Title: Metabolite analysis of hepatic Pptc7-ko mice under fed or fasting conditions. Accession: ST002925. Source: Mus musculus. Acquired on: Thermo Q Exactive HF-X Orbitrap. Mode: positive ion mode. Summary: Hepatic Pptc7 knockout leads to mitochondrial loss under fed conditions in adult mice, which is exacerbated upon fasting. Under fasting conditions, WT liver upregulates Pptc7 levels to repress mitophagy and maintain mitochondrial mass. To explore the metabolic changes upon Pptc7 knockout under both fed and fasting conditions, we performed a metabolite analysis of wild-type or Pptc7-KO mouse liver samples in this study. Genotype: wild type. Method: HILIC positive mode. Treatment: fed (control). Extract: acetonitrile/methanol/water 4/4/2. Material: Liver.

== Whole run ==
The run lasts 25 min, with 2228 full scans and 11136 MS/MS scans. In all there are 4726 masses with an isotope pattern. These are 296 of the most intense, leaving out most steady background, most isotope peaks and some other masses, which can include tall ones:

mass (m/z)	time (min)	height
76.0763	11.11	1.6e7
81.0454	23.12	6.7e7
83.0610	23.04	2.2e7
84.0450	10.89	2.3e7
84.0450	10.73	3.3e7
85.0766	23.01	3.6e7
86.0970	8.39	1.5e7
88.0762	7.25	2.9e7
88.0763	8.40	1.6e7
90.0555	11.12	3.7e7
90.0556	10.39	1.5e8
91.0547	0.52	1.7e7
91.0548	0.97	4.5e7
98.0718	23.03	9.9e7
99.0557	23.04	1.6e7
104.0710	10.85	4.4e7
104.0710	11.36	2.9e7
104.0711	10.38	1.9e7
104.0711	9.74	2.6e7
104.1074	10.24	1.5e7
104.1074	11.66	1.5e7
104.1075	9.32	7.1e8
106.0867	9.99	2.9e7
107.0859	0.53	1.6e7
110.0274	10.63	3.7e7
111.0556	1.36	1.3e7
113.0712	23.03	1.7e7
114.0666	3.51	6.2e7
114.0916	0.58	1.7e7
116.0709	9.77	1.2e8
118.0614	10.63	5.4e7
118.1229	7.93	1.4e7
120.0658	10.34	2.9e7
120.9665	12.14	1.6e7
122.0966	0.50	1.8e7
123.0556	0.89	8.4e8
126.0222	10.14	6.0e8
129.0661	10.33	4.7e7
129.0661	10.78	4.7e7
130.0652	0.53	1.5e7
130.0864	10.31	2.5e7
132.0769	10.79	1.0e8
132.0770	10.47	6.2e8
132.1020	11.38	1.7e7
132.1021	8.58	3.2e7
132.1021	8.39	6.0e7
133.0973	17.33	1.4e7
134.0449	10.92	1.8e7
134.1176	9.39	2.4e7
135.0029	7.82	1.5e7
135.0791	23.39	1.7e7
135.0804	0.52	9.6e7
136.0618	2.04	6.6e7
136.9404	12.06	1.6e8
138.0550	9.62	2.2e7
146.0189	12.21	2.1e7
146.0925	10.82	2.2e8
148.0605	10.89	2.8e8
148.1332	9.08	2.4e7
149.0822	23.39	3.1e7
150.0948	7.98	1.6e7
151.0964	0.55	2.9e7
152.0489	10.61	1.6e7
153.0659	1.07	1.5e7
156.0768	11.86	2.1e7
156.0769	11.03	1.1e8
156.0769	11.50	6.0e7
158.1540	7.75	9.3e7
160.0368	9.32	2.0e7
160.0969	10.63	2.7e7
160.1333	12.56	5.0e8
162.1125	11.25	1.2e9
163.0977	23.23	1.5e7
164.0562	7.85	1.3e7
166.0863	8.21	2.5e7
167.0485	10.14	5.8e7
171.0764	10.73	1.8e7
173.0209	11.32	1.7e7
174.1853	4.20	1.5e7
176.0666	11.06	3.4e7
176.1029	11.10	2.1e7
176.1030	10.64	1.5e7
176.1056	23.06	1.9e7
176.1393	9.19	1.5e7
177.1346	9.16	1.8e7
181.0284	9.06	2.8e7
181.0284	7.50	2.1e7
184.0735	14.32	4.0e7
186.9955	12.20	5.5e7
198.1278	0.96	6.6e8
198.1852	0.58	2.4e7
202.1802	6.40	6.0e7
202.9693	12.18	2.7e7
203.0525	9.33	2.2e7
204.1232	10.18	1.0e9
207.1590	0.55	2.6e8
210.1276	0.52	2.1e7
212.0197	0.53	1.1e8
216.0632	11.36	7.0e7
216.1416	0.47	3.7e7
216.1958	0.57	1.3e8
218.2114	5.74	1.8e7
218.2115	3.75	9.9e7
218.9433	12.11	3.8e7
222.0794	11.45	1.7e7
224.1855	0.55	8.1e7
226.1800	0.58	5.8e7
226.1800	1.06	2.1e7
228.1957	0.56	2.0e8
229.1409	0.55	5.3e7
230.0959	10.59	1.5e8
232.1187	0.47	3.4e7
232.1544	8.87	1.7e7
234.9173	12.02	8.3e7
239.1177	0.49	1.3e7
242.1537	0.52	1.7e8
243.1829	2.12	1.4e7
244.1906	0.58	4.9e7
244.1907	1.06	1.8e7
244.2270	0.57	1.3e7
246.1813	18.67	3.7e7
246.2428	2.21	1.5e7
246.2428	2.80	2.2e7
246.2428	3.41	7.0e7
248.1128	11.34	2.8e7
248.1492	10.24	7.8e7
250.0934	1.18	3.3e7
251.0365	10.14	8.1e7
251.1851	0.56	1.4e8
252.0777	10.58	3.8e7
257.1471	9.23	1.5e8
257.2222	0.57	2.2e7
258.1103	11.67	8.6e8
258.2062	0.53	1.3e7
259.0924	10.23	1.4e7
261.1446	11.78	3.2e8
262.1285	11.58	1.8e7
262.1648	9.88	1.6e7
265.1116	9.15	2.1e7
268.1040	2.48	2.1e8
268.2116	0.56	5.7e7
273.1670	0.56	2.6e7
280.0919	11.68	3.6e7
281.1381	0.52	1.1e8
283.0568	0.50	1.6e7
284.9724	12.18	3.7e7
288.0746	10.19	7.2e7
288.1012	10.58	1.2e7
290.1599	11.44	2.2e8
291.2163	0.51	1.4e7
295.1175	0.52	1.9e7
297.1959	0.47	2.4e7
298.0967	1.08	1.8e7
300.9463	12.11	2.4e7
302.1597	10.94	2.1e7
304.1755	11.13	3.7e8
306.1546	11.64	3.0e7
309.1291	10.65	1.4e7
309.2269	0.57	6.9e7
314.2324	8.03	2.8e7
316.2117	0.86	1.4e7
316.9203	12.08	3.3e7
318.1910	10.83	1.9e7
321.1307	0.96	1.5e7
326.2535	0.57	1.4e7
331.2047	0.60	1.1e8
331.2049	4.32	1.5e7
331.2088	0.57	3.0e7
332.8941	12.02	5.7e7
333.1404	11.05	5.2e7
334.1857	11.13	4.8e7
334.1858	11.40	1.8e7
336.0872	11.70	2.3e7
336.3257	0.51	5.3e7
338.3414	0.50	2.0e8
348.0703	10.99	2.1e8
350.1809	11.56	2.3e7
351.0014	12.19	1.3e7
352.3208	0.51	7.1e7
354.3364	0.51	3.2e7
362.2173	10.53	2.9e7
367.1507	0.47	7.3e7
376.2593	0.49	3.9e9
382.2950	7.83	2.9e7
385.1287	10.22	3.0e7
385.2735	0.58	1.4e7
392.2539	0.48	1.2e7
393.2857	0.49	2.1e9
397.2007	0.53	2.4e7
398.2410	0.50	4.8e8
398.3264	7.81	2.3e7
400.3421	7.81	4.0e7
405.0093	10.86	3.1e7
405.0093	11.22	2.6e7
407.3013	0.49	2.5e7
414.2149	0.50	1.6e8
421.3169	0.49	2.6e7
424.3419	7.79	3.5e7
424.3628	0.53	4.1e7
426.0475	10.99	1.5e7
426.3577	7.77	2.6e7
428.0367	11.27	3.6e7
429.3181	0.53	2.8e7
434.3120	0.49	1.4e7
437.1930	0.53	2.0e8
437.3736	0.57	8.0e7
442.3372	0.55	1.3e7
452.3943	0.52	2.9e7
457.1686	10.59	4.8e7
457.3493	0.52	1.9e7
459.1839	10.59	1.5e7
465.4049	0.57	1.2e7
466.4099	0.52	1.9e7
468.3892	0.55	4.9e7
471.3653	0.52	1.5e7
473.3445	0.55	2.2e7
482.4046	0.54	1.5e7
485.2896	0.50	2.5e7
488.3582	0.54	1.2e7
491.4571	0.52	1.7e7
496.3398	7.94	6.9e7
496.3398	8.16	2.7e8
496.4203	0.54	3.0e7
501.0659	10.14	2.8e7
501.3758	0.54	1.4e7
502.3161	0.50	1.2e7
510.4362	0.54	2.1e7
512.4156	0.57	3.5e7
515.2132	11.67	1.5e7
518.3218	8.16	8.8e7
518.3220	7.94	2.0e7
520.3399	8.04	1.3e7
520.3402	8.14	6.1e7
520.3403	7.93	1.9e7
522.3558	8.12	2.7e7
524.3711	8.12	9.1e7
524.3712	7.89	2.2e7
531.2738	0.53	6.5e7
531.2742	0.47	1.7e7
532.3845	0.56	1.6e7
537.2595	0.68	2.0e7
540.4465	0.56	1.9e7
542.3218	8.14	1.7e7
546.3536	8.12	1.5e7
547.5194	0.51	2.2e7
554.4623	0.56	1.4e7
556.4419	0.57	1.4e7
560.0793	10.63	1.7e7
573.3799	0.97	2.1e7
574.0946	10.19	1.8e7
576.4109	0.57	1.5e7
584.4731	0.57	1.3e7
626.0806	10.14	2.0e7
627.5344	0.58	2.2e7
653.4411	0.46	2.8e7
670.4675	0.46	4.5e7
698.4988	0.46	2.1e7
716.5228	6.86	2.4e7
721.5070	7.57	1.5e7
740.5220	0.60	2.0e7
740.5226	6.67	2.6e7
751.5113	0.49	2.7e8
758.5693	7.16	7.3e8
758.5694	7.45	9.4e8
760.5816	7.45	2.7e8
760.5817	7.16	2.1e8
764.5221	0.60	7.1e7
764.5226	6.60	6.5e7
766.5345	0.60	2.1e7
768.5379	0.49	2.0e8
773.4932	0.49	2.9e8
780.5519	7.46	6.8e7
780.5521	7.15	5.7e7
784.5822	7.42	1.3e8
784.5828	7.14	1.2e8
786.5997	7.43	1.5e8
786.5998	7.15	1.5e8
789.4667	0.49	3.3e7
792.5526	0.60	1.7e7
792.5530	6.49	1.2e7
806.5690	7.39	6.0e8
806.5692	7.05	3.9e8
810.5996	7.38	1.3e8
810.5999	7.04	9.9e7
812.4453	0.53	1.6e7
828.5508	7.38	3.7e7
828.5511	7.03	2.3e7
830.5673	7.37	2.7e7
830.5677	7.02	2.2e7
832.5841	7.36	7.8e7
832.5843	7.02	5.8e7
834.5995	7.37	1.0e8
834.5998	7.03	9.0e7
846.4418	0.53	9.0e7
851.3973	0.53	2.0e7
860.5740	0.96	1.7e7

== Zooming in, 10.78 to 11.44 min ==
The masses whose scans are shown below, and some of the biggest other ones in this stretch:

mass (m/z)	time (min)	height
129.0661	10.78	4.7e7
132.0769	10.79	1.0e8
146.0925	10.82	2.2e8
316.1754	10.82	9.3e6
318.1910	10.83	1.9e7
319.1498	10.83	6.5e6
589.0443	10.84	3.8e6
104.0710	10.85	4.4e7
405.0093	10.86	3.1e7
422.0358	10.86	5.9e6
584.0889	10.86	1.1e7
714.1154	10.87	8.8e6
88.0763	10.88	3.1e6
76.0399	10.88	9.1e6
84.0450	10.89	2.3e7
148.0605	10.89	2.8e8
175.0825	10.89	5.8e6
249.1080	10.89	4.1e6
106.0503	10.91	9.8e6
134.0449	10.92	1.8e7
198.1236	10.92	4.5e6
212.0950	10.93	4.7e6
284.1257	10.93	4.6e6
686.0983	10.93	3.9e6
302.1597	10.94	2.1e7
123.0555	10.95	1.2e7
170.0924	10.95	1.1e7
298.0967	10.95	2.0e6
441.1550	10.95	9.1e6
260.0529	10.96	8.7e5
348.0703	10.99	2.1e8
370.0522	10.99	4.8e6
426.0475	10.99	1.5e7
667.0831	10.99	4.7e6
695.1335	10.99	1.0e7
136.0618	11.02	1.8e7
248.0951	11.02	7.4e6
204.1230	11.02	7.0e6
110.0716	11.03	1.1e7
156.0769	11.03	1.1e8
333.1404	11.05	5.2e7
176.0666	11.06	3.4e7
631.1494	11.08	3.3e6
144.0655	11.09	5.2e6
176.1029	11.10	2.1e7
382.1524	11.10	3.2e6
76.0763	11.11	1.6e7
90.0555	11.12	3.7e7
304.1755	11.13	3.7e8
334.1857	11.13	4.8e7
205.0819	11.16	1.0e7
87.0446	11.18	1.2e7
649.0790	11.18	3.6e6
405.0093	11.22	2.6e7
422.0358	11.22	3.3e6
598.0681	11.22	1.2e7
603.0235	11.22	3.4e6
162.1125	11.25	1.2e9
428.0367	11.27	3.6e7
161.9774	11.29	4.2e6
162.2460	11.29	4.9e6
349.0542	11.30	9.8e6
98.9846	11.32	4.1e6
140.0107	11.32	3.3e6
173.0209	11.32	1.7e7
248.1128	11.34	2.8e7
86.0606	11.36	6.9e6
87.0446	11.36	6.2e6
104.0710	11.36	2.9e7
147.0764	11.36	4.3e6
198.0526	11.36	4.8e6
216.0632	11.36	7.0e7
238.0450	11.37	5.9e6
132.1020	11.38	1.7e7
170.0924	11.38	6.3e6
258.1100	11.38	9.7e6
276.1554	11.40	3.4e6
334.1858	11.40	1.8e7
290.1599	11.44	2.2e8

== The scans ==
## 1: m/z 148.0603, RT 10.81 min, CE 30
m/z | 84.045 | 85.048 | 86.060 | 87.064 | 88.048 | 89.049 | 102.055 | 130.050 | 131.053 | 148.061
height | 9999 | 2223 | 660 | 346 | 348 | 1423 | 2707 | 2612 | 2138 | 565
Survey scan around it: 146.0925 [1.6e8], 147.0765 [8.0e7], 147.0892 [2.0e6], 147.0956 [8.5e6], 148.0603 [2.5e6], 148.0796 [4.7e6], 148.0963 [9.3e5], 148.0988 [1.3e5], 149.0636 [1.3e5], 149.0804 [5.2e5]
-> glutamic acid, NC(CCC(=O)O)C(=O)O; C5H9NO4, [M+H]+. No standard was run. Likely class: Carboxylic acids and derivatives.
Structure candidates for C5H9NO4 [M+H]+, most likely first: 0.91 glutamic acid, NC(CCC(=O)O)C(=O)O; 0.09 not listed
Fragment ions: 84.045 = C4H6NO+ (CH2O2 + H2O lost); 86.060 = C4H8NO+ (CH2O3 lost); 102.055 = C4H8NO2+ (CH2O2 lost); 130.050 = C5H8NO3+ (H2O lost); 148.061 = C5H10NO4+ precursor

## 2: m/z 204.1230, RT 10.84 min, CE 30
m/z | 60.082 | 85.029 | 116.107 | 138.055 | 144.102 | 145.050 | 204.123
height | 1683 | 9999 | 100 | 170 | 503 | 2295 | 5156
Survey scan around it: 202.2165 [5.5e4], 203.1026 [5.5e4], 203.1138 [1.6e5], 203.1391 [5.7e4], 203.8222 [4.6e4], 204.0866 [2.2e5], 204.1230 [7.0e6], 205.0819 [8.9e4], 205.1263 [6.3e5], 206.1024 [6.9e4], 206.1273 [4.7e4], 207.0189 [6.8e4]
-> Composition C9H18NO4+; not identified further. Likely class: Carboxylic acids and derivatives.
Fragment ions: 60.082 = C3H10N+ (C6H8O4 lost); 85.029 = C4H5O2+ (C5H13NO2 lost); 144.102 = C7H14NO2+ (C2H4O2 lost); 145.050 = C6H9O4+ (C3H9N lost); 204.123 = C9H18NO4+ precursor

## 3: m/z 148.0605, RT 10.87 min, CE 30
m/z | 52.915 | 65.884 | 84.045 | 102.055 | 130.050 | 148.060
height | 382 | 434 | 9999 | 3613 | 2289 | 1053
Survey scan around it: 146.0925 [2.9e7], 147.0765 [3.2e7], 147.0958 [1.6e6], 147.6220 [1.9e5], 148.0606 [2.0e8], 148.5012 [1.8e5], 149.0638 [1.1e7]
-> Composition C5H10NO4+; not identified further.
Fragment ions: 84.045 = C4H6NO+ (CH2O2 + H2O lost); 102.055 = C4H8NO2+ (CH2O2 lost); 130.050 = C5H8NO3+ (H2O lost); 148.060 = C5H10NO4+ precursor

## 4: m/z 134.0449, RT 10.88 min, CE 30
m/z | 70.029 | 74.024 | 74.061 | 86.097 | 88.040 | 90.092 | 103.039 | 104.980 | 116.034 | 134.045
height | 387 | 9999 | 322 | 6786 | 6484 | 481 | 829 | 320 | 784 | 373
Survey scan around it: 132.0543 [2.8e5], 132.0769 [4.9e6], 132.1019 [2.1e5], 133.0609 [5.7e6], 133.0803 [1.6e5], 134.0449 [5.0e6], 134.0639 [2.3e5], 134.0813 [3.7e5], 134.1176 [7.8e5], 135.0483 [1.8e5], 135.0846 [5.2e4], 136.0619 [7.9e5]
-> Aspartic acid, NC(CC(=O)O)C(=O)O; C4H7NO4, [M+H]+. No standard was run.
Structure candidates for C4H7NO4 [M+H]+, most likely first: 0.96 Aspartic acid, NC(CC(=O)O)C(=O)O; 0.04 not listed
Fragment ions: 74.024 = C2H4NO2+ (C2H4O2 lost); 88.040 = C3H6NO2+ (CH2O2 lost); 116.034 = C4H6NO3+ (H2O lost); 134.045 = C4H8NO4+ precursor

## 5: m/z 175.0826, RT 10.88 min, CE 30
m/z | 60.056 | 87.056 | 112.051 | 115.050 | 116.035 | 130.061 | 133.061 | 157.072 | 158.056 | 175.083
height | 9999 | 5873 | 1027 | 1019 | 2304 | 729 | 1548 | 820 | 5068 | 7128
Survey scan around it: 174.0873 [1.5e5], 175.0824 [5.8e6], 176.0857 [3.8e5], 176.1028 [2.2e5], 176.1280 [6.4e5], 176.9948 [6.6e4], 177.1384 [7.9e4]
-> Ion C5H11N4O3+, likely [M+H]+ of C5H10N4O3; structure open. Likely class: Carboxylic acids and derivatives.
Structure candidates for C5H10N4O3 [M+H]+, most likely first: 0.14 N=C(N)NC(CC(N)=O)C(=O)O (in silico); 0.08 N=C(N)NC(=O)CC(N)C(=O)O (in silico); 0.78 not listed
Fragment ions: 87.056 = C3H7N2O+ (C2H4N2O2 lost); 112.051 = C4H6N3O+ (CH5NO2 lost); 115.050 = C4H7N2O2+ (CH4N2O lost); 116.035 = C4H6NO3+ (CH5N3 lost); 130.061 = C4H8N3O2+ (CH3NO lost); 133.061 = C4H9N2O3+ (CH2N2 lost); 157.072 = C5H9N4O2+ (H2O lost); 158.056 = C5H8N3O3+ (NH3 lost); 175.083 = C5H11N4O3+ precursor

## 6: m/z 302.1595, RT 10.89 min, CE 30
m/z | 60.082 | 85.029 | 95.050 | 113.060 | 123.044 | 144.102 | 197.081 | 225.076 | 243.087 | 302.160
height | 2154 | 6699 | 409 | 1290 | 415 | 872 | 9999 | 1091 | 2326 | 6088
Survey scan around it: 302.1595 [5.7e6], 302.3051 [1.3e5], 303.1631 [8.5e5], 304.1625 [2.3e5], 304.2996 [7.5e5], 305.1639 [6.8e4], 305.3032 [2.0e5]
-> CAR 7:2;O2, C14H23NO6, [M+H]+; acylcarnitine by its class-specific fragments.
Fragment ions: 60.082 = C3H10N+; 85.029 = C4H5O2+; 95.050 = C6H7O+; 113.060 = C6H9O2+ (C8H15NO4 lost); 123.044 = C7H7O2+ (C7H17NO4 lost); 144.102 = C7H14NO2+ (C7H10O4 lost); 197.081 = C10H13O4+ (C4H11NO2 lost); 225.076 = C11H13O5+; 243.087 = C11H15O6+ (C3H9N lost); 302.160 = C14H24NO6+ precursor

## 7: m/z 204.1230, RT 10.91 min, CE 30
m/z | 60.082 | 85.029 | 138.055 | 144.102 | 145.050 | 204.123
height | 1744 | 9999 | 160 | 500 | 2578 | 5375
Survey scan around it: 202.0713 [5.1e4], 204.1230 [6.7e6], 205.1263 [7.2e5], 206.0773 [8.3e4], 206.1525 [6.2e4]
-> Composition C9H18NO4+; not identified further. Likely class: Carboxylic acids and derivatives.
Fragment ions: 60.082 = C3H10N+ (C6H8O4 lost); 85.029 = C4H5O2+ (C5H13NO2 lost); 144.102 = C7H14NO2+ (C2H4O2 lost); 145.050 = C6H9O4+ (C3H9N lost); 204.123 = C9H18NO4+ precursor

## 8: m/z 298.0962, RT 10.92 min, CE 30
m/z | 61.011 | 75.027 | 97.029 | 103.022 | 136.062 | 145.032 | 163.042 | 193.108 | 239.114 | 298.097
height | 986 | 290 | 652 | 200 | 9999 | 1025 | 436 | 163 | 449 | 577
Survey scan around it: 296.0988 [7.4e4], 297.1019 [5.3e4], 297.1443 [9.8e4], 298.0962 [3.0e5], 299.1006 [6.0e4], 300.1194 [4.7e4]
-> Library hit: 5'-methylthioadenosine; C11H15N5O3S; [M+H]+; CSCC1OC(n2cnc3c(N)ncnc32)C(O)C1O. (5-deoxyribonucleosides).
Fragment ions: 61.011 = C2H5S+; 75.027 = C3H7S+; 97.029 = C5H5O2+; 103.022 = C4H7OS+ (C7H9N5O2 lost); 136.062 = C5H6N5+ protonated adenine; 145.032 = C6H9O2S+ (C5H7N5O lost); 163.042 = C6H11O3S+ from *C1OC(CSC)C(O)C1O; 298.097 = C11H16N5O3S+ precursor

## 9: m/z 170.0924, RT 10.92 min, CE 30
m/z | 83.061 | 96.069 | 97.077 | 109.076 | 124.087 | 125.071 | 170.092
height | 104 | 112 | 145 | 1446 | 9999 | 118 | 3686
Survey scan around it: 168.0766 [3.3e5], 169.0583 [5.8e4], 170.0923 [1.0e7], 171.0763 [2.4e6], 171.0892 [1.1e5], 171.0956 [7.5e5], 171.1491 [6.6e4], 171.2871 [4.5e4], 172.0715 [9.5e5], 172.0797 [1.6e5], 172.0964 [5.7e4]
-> [M+H]+ of C7H11N3O2; best candidate, uncertain: 1-Methyl-L-histidine, Cn1cnc(CC(N)C(=O)O)c1. Likely class: Carboxylic acids and derivatives.
Structure candidates for C7H11N3O2 [M+H]+, most likely first: 0.60 1-Methyl-L-histidine, Cn1cnc(CC(N)C(=O)O)c1; 0.04 3-methylhistidine, Cn1cncc1CC(N)C(=O)O; 0.36 not listed
Fragment ions: 109.076 = C6H9N2+ (CH3NO2 lost); 124.087 = C6H10N3+ (CH2O2 lost); 170.092 = C7H12N3O2+ precursor

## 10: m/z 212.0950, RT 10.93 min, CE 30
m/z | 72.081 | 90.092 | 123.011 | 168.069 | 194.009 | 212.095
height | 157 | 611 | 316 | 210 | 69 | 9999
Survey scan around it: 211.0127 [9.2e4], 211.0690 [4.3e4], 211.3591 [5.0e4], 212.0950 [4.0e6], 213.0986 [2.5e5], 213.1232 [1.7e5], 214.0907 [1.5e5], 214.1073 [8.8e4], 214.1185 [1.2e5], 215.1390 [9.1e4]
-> Composition C7H18NO4S+; not identified further. Likely class: Organic sulfonic acids and derivatives.
Fragment ions: 72.081 = C4H10N+ (C3H8O4S lost); 90.092 = C4H12NO+ (C3H6O3S lost); 123.011 = C3H7O3S+ (C4H11NO lost); 168.069 = C5H14NO3S+ (C2H4O lost); 212.095 = C7H18NO4S+ precursor

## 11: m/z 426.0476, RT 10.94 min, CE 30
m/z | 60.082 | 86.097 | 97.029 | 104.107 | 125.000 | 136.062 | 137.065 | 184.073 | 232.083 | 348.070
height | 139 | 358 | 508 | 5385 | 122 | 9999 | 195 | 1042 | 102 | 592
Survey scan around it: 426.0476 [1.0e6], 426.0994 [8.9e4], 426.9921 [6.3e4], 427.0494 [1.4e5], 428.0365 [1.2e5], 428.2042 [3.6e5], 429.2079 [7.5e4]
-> Ion C11H17N5O9PS+, likely [M+H]+ of C11H16N5O9PS; structure open.
Structure candidates for C11H16N5O9PS [M+H]+, most likely first: 0.19 CS(=O)(=O)OP(=O)(O)OCC1OC(n2cnc3c(N)ncnc32)C(O)C1O (in silico); 0.04 Nc1ncnc2c1ncn2C1OC(COP(=O)(O)CS(=O)(=O)O)C(O)C1O; 0.77 not listed
Fragment ions: 97.029 = C5H5O2+; 104.107 = C5H14NO+

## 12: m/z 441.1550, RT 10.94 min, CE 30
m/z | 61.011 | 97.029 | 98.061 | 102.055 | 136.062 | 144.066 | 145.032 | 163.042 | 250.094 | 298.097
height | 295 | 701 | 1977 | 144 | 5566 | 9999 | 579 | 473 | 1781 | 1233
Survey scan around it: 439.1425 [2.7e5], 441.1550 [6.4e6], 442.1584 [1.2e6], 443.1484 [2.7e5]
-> [M]+ of C17H25N6O6S; best candidate, uncertain: CC(=O)NC(CC[S+](C)CC1OC(n2cnc3c(N)ncnc32)C(O)C1O)C(=O)O. Likely class: 5'-deoxyribonucleosides.
Structure candidates for C17H25N6O6S [M]+, most likely first: 0.68 CC(=O)NC(CC[S+](C)CC1OC(n2cnc3c(N)ncnc32)C(O)C1O)C(=O)O; 0.03 C[S+](CCCC(=O)NCC(=O)O)CC1OC(n2cnc3c(N)ncnc32)C(O)C1O (in silico); 0.29 not listed
Fragment ions: 97.029 = C5H5O2+; 98.061 = C5H8NO+; 136.062 = C5H6N5+; 144.066 = C6H10NO3+; 145.032 = C6H9O2S+; 163.042 = C6H11O3S+; 250.094 = C10H12N5O3+ (C7H13NO3S lost); 298.097 = C11H16N5O3S+ (C6H9NO3 lost)

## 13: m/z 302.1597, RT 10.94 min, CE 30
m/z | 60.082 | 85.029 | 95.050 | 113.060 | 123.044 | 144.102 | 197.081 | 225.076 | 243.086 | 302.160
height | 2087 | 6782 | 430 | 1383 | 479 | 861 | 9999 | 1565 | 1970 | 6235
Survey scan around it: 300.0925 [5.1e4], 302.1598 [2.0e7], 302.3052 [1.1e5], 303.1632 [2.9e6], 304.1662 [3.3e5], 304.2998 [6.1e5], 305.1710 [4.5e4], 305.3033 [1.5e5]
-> Fragments are those of a acylcarnitine. Mass fits CAR 7:2;O2, C14H23NO6, as [M+H]+. Only the carbons, unsaturation and extra oxygens of the chain are known.
Fragment ions: 60.082 = C3H10N+; 85.029 = C4H5O2+; 95.050 = C6H7O+; 113.060 = C6H9O2+ (C8H15NO4 lost); 123.044 = C7H7O2+ (C7H17NO4 lost); 144.102 = C7H14NO2+ (C7H10O4 lost); 197.081 = C10H13O4+ (C4H11NO2 lost); 225.076 = C11H13O5+; 243.086 = C11H15O6+ (C3H9N lost); 302.160 = C14H24NO6+ precursor

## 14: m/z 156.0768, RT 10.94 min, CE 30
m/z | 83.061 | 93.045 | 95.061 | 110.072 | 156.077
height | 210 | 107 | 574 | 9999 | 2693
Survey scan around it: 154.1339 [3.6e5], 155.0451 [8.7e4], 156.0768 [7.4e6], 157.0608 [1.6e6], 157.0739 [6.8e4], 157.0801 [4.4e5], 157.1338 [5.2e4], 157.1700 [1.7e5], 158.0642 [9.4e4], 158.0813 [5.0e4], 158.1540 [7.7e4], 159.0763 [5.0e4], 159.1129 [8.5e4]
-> histidine, NC(Cc1c[nH]cn1)C(=O)O; C6H9N3O2, [M+H]+. No standard was run.
Structure candidates for C6H9N3O2 [M+H]+, most likely first: 0.91 histidine, NC(Cc1c[nH]cn1)C(=O)O; 0.09 not listed
Fragment ions: 95.061 = C5H7N2+ (CH3NO2 lost); 110.072 = C5H8N3+ histidine immonium; 156.077 = C6H10N3O2+ precursor

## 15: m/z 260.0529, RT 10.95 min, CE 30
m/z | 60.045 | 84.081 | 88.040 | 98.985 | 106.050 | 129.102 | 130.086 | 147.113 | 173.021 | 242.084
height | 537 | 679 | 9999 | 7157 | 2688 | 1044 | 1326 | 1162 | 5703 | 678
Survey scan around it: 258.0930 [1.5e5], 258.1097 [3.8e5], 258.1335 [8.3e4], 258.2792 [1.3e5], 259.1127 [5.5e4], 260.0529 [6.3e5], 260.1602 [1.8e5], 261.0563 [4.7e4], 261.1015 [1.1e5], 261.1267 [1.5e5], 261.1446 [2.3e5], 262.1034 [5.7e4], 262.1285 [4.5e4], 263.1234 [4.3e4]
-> [M+H]+ of C6H14NO8P, probably glycero-3-phosphoserine, NC(COP(=O)(O)OCC(O)CO)C(=O)O. Likely class: Glycerophospholipids.
Structure candidates for C6H14NO8P [M+H]+, most likely first: 0.73 glycero-3-phosphoserine, NC(COP(=O)(O)OCC(O)CO)C(=O)O; 0.05 NC(COP(=O)(O)OC(CO)CO)C(=O)O; 0.22 not listed
Fragment ions: 60.045 = C2H6NO+; 84.081 = C5H10N+ (CH5O8P lost); 88.040 = C3H6NO2+ (C3H9O6P lost); 98.985 = H4O4P+ (C6H11NO4 lost); 106.050 = C3H8NO3+ (C3H7O5P lost); 130.086 = C6H12NO2+ (H3O6P lost); 173.021 = C3H10O6P+ (C3H5NO2 lost)

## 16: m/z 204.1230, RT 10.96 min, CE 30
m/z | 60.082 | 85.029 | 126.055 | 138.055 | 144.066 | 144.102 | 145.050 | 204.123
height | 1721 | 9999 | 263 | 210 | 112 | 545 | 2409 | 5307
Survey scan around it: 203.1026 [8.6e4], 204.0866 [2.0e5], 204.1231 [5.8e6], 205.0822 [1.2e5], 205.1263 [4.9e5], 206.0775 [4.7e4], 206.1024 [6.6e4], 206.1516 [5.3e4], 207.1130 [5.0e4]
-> Composition C9H18NO4+; not identified further. Likely class: Carboxylic acids and derivatives.
Fragment ions: 60.082 = C3H10N+ (C6H8O4 lost); 85.029 = C4H5O2+ (C5H13NO2 lost); 144.102 = C7H14NO2+ (C2H4O2 lost); 145.050 = C6H9O4+ (C3H9N lost); 204.123 = C9H18NO4+ precursor

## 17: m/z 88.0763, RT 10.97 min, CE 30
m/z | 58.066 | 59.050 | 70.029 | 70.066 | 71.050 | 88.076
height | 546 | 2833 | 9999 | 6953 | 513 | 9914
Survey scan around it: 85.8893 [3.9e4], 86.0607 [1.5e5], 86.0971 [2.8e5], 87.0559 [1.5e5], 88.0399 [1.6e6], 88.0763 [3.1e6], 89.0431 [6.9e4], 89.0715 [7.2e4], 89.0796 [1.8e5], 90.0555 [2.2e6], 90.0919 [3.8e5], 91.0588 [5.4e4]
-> Neutral losses: H2O to 70.066. Small ions: 71.050 C4H7O+, 70.066 C4H8N+. Often a marker: 70.066 (proline immonium); isomers are possible.

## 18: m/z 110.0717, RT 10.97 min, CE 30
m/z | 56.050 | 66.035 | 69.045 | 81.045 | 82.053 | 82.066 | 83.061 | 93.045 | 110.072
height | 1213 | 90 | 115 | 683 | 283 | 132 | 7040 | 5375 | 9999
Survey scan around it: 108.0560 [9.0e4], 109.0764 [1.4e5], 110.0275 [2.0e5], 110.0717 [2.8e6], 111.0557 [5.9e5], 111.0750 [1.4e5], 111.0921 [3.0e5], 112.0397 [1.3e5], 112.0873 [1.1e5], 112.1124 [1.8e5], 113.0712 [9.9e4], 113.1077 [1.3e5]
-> Appears at about the same time as scan 14, whose fragments include this mass, so it may be a piece broken off in the ion source. Going by this scan only: Composition C5H8N3+; not identified further. May be an in-source fragment.
Fragment ions: 56.050 = C3H6N+ (C2H2N2 lost); 81.045 = C4H5N2+ (CH3N lost); 83.061 = C4H7N2+ (HCN lost); 93.045 = C5H5N2+ (NH3 lost); 110.072 = C5H8N3+ precursor

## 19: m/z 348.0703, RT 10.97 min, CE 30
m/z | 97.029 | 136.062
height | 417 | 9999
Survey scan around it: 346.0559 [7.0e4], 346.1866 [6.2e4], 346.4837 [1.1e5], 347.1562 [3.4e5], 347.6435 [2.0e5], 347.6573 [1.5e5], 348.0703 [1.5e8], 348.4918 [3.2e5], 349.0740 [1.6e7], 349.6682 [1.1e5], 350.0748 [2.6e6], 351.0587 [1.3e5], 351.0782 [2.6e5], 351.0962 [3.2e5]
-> [M+H]+ of C10H14N5O7P; a weak lead is adenosine 5'-monophosphate, Nc1ncnc2c1ncn2C1OC(COP(=O)(O)O)C(O)C1O or something close to it. A better scan would help confirm this.
Structure candidates for C10H14N5O7P [M+H]+, most likely first: 0.40 adenosine 5'-monophosphate, Nc1ncnc2c1ncn2C1OC(COP(=O)(O)O)C(O)C1O; 0.06 2'-Adenylic acid, Nc1ncnc2c1ncn2C1OC(CO)C(O)C1OP(=O)(O)O; 0.05 3'-AMP, Nc1ncnc2c1ncn2C1OC(CO)C(OP(=O)(O)O)C1O; 0.03 Alpha-adenosine monophosphate, Nc1ncnc2ncn(C3OC(COP(=O)(O)O)C(O)C3O)c12; 0.46 not listed
Fragment ions: 97.029 = C5H5O2+; 136.062 = C5H6N5+

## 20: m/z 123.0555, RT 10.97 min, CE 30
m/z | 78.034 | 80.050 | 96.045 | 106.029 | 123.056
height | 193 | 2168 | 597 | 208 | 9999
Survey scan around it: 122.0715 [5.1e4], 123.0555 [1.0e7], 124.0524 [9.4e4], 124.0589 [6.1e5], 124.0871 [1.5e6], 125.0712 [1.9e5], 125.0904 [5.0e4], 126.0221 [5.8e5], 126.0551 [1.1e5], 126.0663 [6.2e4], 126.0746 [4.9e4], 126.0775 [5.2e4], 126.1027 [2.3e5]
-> [M+H]+ of C6H6N2O; best candidate, uncertain: Nicotinamide, NC(=O)c1cccnc1.
Structure candidates for C6H6N2O [M+H]+, most likely first: 0.65 Nicotinamide, NC(=O)c1cccnc1; 0.35 not listed
Fragment ions: 78.034 = C5H4N+ (CH3NO lost); 80.050 = C5H6N+ (HNCO lost); 96.045 = C5H6NO+ (HCN lost); 106.029 = C6H4NO+ (NH3 lost); 123.056 = C6H7N2O+ precursor

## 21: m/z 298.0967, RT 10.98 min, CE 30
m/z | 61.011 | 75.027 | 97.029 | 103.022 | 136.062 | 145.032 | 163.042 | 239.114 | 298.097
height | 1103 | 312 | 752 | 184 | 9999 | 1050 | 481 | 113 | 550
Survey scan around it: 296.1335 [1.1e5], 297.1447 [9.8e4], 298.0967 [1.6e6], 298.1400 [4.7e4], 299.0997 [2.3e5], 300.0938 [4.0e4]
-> Comes out with scan 12, which has this ion among its fragments, so it may be a piece formed before the scan. Going by this scan only: Neutral formula C11H15N5O3S ([M+H]+); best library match 5'-methylthioadenosine, SMILES C1(CSC)OC(n2cnc3c(N)ncnc32)C(O)C1O. Belongs to 5-deoxyribonucleosides.
Fragment ions: 61.011 = C2H5S+; 75.027 = C3H7S+; 97.029 = C5H5O2+; 103.022 = C4H7OS+ (C7H9N5O2 lost); 136.062 = C5H6N5+ protonated adenine; 145.032 = C6H9O2S+ (C5H7N5O lost); 163.042 = C6H11O3S+ from *C1OC(CSC)C(O)C1O; 298.097 = C11H16N5O3S+ precursor

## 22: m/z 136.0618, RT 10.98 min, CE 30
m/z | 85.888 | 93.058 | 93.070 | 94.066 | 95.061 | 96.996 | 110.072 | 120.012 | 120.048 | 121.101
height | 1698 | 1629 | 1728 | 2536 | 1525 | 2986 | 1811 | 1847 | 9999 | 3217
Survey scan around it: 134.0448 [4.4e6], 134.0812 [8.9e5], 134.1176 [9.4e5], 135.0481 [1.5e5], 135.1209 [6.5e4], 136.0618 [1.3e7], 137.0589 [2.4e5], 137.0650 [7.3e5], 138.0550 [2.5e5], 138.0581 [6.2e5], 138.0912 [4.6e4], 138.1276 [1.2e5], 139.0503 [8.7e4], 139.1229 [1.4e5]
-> Composition C5H6N5+; not identified further. May be an in-source fragment. Much of the strong signal is not assigned to this ion.

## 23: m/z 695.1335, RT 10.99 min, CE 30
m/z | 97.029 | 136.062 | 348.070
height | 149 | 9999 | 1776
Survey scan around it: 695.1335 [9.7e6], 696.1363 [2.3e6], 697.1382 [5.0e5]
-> Appears at about the same time as scan 19, and the two masses fit one molecule, C10H14N5O7P, as [M+H]+ there and [2M+H]+ here. The ion is then C20H29N10O14P2+.

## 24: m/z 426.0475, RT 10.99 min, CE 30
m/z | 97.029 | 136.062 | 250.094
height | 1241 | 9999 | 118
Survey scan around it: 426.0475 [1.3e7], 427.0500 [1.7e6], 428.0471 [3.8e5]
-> Ion C11H17N5O9PS+, likely [M+H]+ of C11H16N5O9PS; structure open.
Structure candidates for C11H16N5O9PS [M+H]+, most likely first: 0.19 CS(=O)(=O)OP(=O)(O)OCC1OC(n2cnc3c(N)ncnc32)C(O)C1O (in silico); 0.04 Nc1ncnc2c1ncn2C1OC(COP(=O)(O)CS(=O)(=O)O)C(O)C1O; 0.77 not listed
Fragment ions: 97.029 = C5H5O2+; 136.062 = C5H6N5+

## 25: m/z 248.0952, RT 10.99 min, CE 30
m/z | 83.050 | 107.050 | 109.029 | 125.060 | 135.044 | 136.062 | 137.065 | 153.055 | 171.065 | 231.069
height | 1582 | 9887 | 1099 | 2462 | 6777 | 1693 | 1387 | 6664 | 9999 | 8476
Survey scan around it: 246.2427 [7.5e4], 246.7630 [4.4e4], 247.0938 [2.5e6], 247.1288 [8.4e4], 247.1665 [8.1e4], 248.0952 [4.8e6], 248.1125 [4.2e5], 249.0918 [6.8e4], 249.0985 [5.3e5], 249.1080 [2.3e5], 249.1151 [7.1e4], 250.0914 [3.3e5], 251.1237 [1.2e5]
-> Composition C10H18NO4S+; not identified further.
Fragment ions: 83.050 = C5H7O+ (C5H11NO3S lost); 107.050 = C7H7O+; 109.029 = C6H5O2+; 125.060 = C7H9O2+ (C3H9NO2S lost); 135.044 = C8H7O2+; 153.055 = C8H9O3+; 171.065 = C8H11O4+ (C2H7NS lost); 231.069 = C10H15O4S+ (NH3 lost)

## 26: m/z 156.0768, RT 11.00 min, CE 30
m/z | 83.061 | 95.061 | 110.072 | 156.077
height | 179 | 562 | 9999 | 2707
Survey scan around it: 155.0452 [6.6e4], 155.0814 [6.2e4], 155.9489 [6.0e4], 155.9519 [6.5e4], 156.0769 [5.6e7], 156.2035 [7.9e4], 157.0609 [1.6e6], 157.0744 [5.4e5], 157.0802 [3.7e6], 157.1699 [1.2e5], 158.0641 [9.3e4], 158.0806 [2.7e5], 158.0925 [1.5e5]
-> [M+H]+ of C6H9N3O2; a weak lead is histidine, NC(Cc1c[nH]cn1)C(=O)O or something close to it. Likely class: Carboxylic acids and derivatives.
Structure candidates for C6H9N3O2 [M+H]+, most likely first: 0.47 histidine, NC(Cc1c[nH]cn1)C(=O)O; 0.53 not listed
Fragment ions: 95.061 = C5H7N2+ (CH3NO2 lost); 110.072 = C5H8N3+ (CH2O2 lost); 156.077 = C6H10N3O2+ precursor

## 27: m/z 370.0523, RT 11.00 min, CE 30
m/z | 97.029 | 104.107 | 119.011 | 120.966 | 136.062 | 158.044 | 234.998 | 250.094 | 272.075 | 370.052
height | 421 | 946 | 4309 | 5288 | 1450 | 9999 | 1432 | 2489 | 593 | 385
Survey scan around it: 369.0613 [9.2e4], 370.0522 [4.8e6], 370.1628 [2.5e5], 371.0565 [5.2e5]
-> Elutes with scan 19, and the two masses fit one molecule, C10H14N5O7P, as [M+H]+ there and [M+Na]+ here. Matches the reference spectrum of adenosine 5'-monophosphate. Formula C10H14N5O7P, ion [M+Na]+, structure Nc1ncnc2c1ncn2C1OC(COP(=O)(O)O)C(O)C1O. Regioisomers cannot be ruled out by MS2.
Fragment ions: 97.029 = C5H5O2+; 119.011 = C5H4NaO2+; 370.052 = C10H14N5NaO7P+ precursor

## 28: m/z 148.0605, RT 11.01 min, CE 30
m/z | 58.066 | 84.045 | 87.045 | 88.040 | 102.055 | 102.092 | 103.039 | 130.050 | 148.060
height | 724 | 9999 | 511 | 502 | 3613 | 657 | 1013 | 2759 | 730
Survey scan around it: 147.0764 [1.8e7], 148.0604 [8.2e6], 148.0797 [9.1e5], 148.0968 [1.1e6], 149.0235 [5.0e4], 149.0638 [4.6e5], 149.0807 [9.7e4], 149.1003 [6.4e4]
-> glutamic acid, NC(CCC(=O)O)C(=O)O; C5H9NO4, [M+H]+. No standard was run. Likely class: Carboxylic acids and derivatives.
Structure candidates for C5H9NO4 [M+H]+, most likely first: 0.91 glutamic acid, NC(CCC(=O)O)C(=O)O; 0.09 not listed
Fragment ions: 58.066 = C3H8N+ (C2H2O4 lost); 84.045 = C4H6NO+ (CH2O2 + H2O lost); 87.045 = C4H7O2+ (CH3NO2 lost); 88.040 = C3H6NO2+ (C2H4O2 lost); 102.055 = C4H8NO2+ (CH2O2 lost); 103.039 = C4H7O3+ (CH3NO lost); 130.050 = C5H8NO3+ (H2O lost); 148.060 = C5H10NO4+ precursor

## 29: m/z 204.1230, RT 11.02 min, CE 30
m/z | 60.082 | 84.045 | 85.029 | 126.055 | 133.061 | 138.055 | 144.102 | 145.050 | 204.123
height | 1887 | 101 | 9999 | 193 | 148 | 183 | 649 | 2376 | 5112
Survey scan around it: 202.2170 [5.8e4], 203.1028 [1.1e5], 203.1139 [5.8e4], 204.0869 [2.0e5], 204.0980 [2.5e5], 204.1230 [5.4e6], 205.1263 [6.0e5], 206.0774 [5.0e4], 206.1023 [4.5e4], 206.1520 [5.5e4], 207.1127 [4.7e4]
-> Composition C9H18NO4+; not identified further. Likely class: Carboxylic acids and derivatives.
Fragment ions: 60.082 = C3H10N+ (C6H8O4 lost); 85.029 = C4H5O2+ (C5H13NO2 lost); 144.102 = C7H14NO2+ (C2H4O2 lost); 145.050 = C6H9O4+ (C3H9N lost); 204.123 = C9H18NO4+ precursor

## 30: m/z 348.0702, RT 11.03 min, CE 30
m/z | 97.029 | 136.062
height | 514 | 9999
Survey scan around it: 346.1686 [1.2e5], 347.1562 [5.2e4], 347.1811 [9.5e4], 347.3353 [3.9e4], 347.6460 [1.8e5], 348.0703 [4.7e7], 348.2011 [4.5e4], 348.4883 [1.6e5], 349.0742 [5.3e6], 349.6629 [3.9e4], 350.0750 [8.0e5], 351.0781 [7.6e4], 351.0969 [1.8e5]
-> Elutes with scan 27, and the two masses fit one molecule, C10H14N5O7P, as [M+Na]+ there and [M+H]+ here. [M+H]+ of C10H14N5O7P; a weak lead is adenosine 5'-monophosphate, Nc1ncnc2c1ncn2C1OC(COP(=O)(O)O)C(O)C1O or something close to it.
Structure candidates for C10H14N5O7P [M+H]+, most likely first: 0.44 adenosine 5'-monophosphate, Nc1ncnc2c1ncn2C1OC(COP(=O)(O)O)C(O)C1O; 0.08 2'-Adenylic acid, Nc1ncnc2c1ncn2C1OC(CO)C(O)C1OP(=O)(O)O; 0.05 3'-AMP, Nc1ncnc2c1ncn2C1OC(CO)C(OP(=O)(O)O)C1O; 0.04 Alpha-adenosine monophosphate, Nc1ncnc2ncn(C3OC(COP(=O)(O)O)C(O)C3O)c12; 0.39 not listed
Fragment ions: 97.029 = C5H5O2+

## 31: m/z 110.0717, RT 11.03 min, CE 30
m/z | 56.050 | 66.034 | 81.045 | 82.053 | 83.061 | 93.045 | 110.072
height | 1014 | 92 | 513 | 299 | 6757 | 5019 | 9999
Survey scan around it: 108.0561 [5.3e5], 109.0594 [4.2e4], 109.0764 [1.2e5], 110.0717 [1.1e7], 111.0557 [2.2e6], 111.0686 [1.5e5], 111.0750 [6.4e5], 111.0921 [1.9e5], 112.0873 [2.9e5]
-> Appears at about the same time as scan 14, whose fragments include this mass, so it may be a piece broken off in the ion source. Without that clue: Composition C5H8N3+; not identified further. May be an in-source fragment.
Fragment ions: 56.050 = C3H6N+ (C2H2N2 lost); 81.045 = C4H5N2+ (CH3N lost); 83.061 = C4H7N2+ (HCN lost); 93.045 = C5H5N2+ (NH3 lost); 110.072 = C5H8N3+ precursor

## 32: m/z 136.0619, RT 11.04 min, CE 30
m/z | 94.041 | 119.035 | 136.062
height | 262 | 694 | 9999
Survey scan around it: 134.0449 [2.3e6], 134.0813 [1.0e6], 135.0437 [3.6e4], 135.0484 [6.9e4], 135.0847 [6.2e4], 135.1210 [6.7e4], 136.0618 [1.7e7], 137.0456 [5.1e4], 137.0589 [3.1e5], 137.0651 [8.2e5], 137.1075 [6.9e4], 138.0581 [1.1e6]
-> Composition C5H6N5+; not identified further. May be an in-source fragment.
Fragment ions: 94.041 = C4H4N3+ (CH2N2 lost); 119.035 = C5H3N4+ (NH3 lost); 136.062 = C5H6N5+ precursor

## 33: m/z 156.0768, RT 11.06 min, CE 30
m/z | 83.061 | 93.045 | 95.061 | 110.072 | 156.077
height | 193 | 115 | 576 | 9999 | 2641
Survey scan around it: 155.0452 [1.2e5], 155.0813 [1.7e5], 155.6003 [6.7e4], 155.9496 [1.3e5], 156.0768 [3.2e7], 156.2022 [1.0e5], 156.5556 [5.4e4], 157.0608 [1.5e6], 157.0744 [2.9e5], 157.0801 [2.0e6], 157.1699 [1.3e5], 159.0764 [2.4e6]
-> histidine, NC(Cc1c[nH]cn1)C(=O)O; C6H9N3O2, [M+H]+. No standard was run.
Structure candidates for C6H9N3O2 [M+H]+, most likely first: 0.91 histidine, NC(Cc1c[nH]cn1)C(=O)O; 0.09 not listed
Fragment ions: 95.061 = C5H7N2+ (CH3NO2 lost); 110.072 = C5H8N3+ histidine immonium; 156.077 = C6H10N3O2+ precursor

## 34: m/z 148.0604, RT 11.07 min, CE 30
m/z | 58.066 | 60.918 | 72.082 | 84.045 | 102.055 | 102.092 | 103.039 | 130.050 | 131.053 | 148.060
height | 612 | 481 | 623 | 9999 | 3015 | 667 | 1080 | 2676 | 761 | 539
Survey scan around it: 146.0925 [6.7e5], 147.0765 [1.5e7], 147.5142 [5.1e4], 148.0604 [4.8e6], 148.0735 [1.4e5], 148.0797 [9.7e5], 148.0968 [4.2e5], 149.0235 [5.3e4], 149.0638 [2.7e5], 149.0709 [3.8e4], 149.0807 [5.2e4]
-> C5H9NO4, seen as [M+H]+. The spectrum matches glutamic acid, NC(CCC(=O)O)C(=O)O (MSI level 2).
Fragment ions: 84.045 = C4H6NO+ (CH2O2 + H2O lost); 102.055 = C4H8NO2+ (CH2O2 lost); 130.050 = C5H8NO3+ (H2O lost); 148.060 = C5H10NO4+ precursor

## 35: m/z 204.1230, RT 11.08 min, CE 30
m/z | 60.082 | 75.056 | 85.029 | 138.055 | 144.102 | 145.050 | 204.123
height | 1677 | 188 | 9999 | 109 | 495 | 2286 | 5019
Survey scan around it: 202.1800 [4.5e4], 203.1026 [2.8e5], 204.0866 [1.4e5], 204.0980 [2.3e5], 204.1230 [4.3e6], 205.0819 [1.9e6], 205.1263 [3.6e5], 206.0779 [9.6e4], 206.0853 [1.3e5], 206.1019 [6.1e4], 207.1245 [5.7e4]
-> Composition C9H18NO4+; not identified further.
Fragment ions: 60.082 = C3H10N+ (C6H8O4 lost); 85.029 = C4H5O2+ (C5H13NO2 lost); 144.102 = C7H14NO2+ (C2H4O2 lost); 145.050 = C6H9O4+ (C3H9N lost); 204.123 = C9H18NO4+ precursor

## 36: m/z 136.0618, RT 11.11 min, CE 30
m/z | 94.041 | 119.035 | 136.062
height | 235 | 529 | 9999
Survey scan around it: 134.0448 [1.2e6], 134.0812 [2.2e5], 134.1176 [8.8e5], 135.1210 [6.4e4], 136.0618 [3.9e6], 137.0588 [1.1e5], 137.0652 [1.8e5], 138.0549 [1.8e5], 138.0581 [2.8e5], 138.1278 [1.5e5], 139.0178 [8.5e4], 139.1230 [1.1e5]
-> Composition C5H6N5+; not identified further. May be an in-source fragment.
Fragment ions: 94.041 = C4H4N3+ (CH2N2 lost); 119.035 = C5H3N4+ (NH3 lost); 136.062 = C5H6N5+ precursor

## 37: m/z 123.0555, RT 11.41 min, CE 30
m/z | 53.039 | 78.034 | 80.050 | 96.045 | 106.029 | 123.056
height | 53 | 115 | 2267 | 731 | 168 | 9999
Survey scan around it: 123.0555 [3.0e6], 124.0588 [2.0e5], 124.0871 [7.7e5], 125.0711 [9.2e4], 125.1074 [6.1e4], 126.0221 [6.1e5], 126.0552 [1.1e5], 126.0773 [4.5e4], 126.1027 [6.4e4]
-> [M+H]+ of Nicotinamide (C6H6N2O); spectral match. NC(=O)c1cccnc1. Class: Pyridines and derivatives.
Fragment ions: 53.039 = C4H5+ (C2H2N2O lost); 78.034 = C5H4N+ (CH3NO lost); 80.050 = C5H6N+ (HNCO lost); 96.045 = C5H6NO+ (HCN lost); 106.029 = C6H4NO+ (NH3 lost); 123.056 = C6H7N2O+ precursor

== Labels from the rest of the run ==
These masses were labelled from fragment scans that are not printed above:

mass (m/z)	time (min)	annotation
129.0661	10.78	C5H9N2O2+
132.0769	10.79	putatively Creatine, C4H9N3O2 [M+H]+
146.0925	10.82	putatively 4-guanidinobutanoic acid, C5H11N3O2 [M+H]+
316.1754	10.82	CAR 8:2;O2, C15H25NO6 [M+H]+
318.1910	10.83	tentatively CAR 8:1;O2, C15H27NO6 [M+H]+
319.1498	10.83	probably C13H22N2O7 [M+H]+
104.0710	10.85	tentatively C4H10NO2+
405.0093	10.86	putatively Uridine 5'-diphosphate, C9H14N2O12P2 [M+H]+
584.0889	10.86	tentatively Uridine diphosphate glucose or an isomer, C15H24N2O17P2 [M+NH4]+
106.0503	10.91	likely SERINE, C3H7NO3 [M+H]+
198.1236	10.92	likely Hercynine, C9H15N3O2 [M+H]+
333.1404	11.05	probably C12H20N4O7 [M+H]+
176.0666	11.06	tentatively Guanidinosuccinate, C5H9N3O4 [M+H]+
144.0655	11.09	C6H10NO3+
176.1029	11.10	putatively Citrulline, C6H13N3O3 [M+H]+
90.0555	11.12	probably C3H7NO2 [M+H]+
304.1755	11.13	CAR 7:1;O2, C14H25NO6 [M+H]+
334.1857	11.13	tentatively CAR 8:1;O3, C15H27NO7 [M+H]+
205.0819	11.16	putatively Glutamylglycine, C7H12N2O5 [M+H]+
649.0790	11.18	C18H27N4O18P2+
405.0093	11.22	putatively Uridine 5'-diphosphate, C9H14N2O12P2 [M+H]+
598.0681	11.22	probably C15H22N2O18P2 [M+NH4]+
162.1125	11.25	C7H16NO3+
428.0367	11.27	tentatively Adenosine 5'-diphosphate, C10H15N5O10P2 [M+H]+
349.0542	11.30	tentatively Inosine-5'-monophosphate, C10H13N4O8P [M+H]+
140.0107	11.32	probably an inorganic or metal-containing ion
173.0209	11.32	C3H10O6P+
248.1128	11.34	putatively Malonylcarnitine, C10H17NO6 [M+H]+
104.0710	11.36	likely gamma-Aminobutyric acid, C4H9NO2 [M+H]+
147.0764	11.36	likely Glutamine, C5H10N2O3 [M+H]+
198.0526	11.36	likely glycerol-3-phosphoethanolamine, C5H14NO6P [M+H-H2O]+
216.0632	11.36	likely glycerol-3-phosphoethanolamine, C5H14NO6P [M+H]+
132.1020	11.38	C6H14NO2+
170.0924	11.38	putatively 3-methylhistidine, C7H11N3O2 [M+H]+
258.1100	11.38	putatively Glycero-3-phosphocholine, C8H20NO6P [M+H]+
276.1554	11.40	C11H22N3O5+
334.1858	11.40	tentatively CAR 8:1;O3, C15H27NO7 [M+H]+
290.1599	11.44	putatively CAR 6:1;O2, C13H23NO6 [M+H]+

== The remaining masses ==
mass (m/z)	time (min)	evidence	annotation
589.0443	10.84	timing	probably [M+Na]+ of the molecule that gives 584.0889 (tentatively Uridine diphosphate glucose or an isomer)
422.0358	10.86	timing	probably [M+NH4]+ of the molecule that gives 405.0093 (putatively Uridine 5'-diphosphate)
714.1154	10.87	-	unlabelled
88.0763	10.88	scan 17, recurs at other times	unlabelled (perhaps background, or a peak's tail)
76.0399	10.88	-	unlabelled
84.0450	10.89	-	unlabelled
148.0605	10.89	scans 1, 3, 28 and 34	glutamic acid, C5H9NO4 [M+H]+
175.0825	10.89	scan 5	probably C5H10N4O3 [M+H]+
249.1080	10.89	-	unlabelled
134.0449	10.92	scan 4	Aspartic acid, C4H7NO4 [M+H]+
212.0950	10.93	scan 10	C7H18NO4S+
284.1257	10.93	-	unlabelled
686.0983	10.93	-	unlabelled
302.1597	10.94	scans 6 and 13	CAR 7:2;O2, C14H23NO6 [M+H]+
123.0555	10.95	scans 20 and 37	putatively Nicotinamide, C6H6N2O [M+H]+
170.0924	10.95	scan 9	tentatively 1-Methyl-L-histidine, C7H11N3O2 [M+H]+
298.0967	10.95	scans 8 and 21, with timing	putatively 5'-methylthioadenosine, C11H15N5O3S [M+H]+, though it may just be an in-source fragment of the molecule that gives 441.1550 (C17H25N6O6S)
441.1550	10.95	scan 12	tentatively CC(=O)NC(CC[S+](C)CC1OC(n2cnc3c(N)ncnc32)C(O)C1O)C(=O)O, C17H25N6O6S [M]+
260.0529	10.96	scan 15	likely glycero-3-phosphoserine, C6H14NO8P [M+H]+
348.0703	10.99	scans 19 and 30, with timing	probably [M+H]+ of the molecule that gives 370.0522 (putatively adenosine 5'-monophosphate)
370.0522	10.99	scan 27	putatively adenosine 5'-monophosphate, C10H14N5O7P [M+Na]+
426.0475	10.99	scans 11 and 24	probably C11H16N5O9PS [M+H]+
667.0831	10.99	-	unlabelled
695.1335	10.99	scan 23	C20H29N10O14P2+
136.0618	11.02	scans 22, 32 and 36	probably C5H6N5+ (the spectrum may be mixed)
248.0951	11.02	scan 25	C10H18NO4S+
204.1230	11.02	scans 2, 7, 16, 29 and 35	C9H18NO4+
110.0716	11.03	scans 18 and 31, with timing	C5H8N3+, probably an in-source fragment of the molecule that gives 156.0769 (histidine)
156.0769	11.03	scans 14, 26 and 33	histidine, C6H9N3O2 [M+H]+
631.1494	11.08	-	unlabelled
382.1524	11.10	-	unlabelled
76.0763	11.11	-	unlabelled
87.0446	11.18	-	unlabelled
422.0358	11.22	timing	probably [M+NH4]+ of the molecule that gives 405.0093 (putatively Uridine 5'-diphosphate)
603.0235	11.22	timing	probably [M+Na]+ of the molecule that gives 598.0681 (C15H22N2O18P2)
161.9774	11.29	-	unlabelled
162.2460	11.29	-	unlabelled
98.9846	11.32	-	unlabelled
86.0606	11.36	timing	probably [M+H-H2O]+ of the molecule that gives 104.0710 (likely gamma-Aminobutyric acid)
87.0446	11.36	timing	probably [M+H-NH3]+ of the molecule that gives 104.0710 (likely gamma-Aminobutyric acid)
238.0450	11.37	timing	probably [M+Na]+ of the molecule that gives 216.0632 (likely glycerol-3-phosphoethanolamine)

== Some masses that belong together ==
- At 10.86 min, 2 masses probably come from one molecule, putatively Uridine 5'-diphosphate (C9H14N2O12P2): 405.0093 [M+H]+ and 422.0358 [M+NH4]+.
- At 10.86 min, 2 masses probably come from one molecule, tentatively Uridine diphosphate glucose or an isomer (C15H24N2O17P2): 584.0889 [M+NH4]+ and 589.0443 [M+Na]+.
- At 10.99 min, 2 masses probably come from one molecule, putatively adenosine 5'-monophosphate (C10H14N5O7P): 370.0522 [M+Na]+ and 348.0703 [M+H]+.
- At 11.03 min, 2 masses probably come from one molecule, histidine (C6H9N3O2): 156.0769 [M+H]+ and 110.0716 fragment.
- At 11.22 min, 2 masses probably come from one molecule, putatively Uridine 5'-diphosphate (C9H14N2O12P2): 405.0093 [M+H]+ and 422.0358 [M+NH4]+.
- At 11.22 min, 2 masses probably come from one molecule, C15H22N2O18P2: 598.0681 [M+NH4]+ and 603.0235 [M+Na]+.
- At 11.36 min, 2 masses probably come from one molecule, likely glycerol-3-phosphoethanolamine (C5H14NO6P): 216.0632 [M+H]+ and 238.0450 [M+Na]+.
- At 11.36 min, 3 masses probably come from one molecule, likely gamma-Aminobutyric acid (C4H9NO2): 104.0710 [M+H]+, 86.0606 [M+H-H2O]+ and 87.0446 [M+H-NH3]+.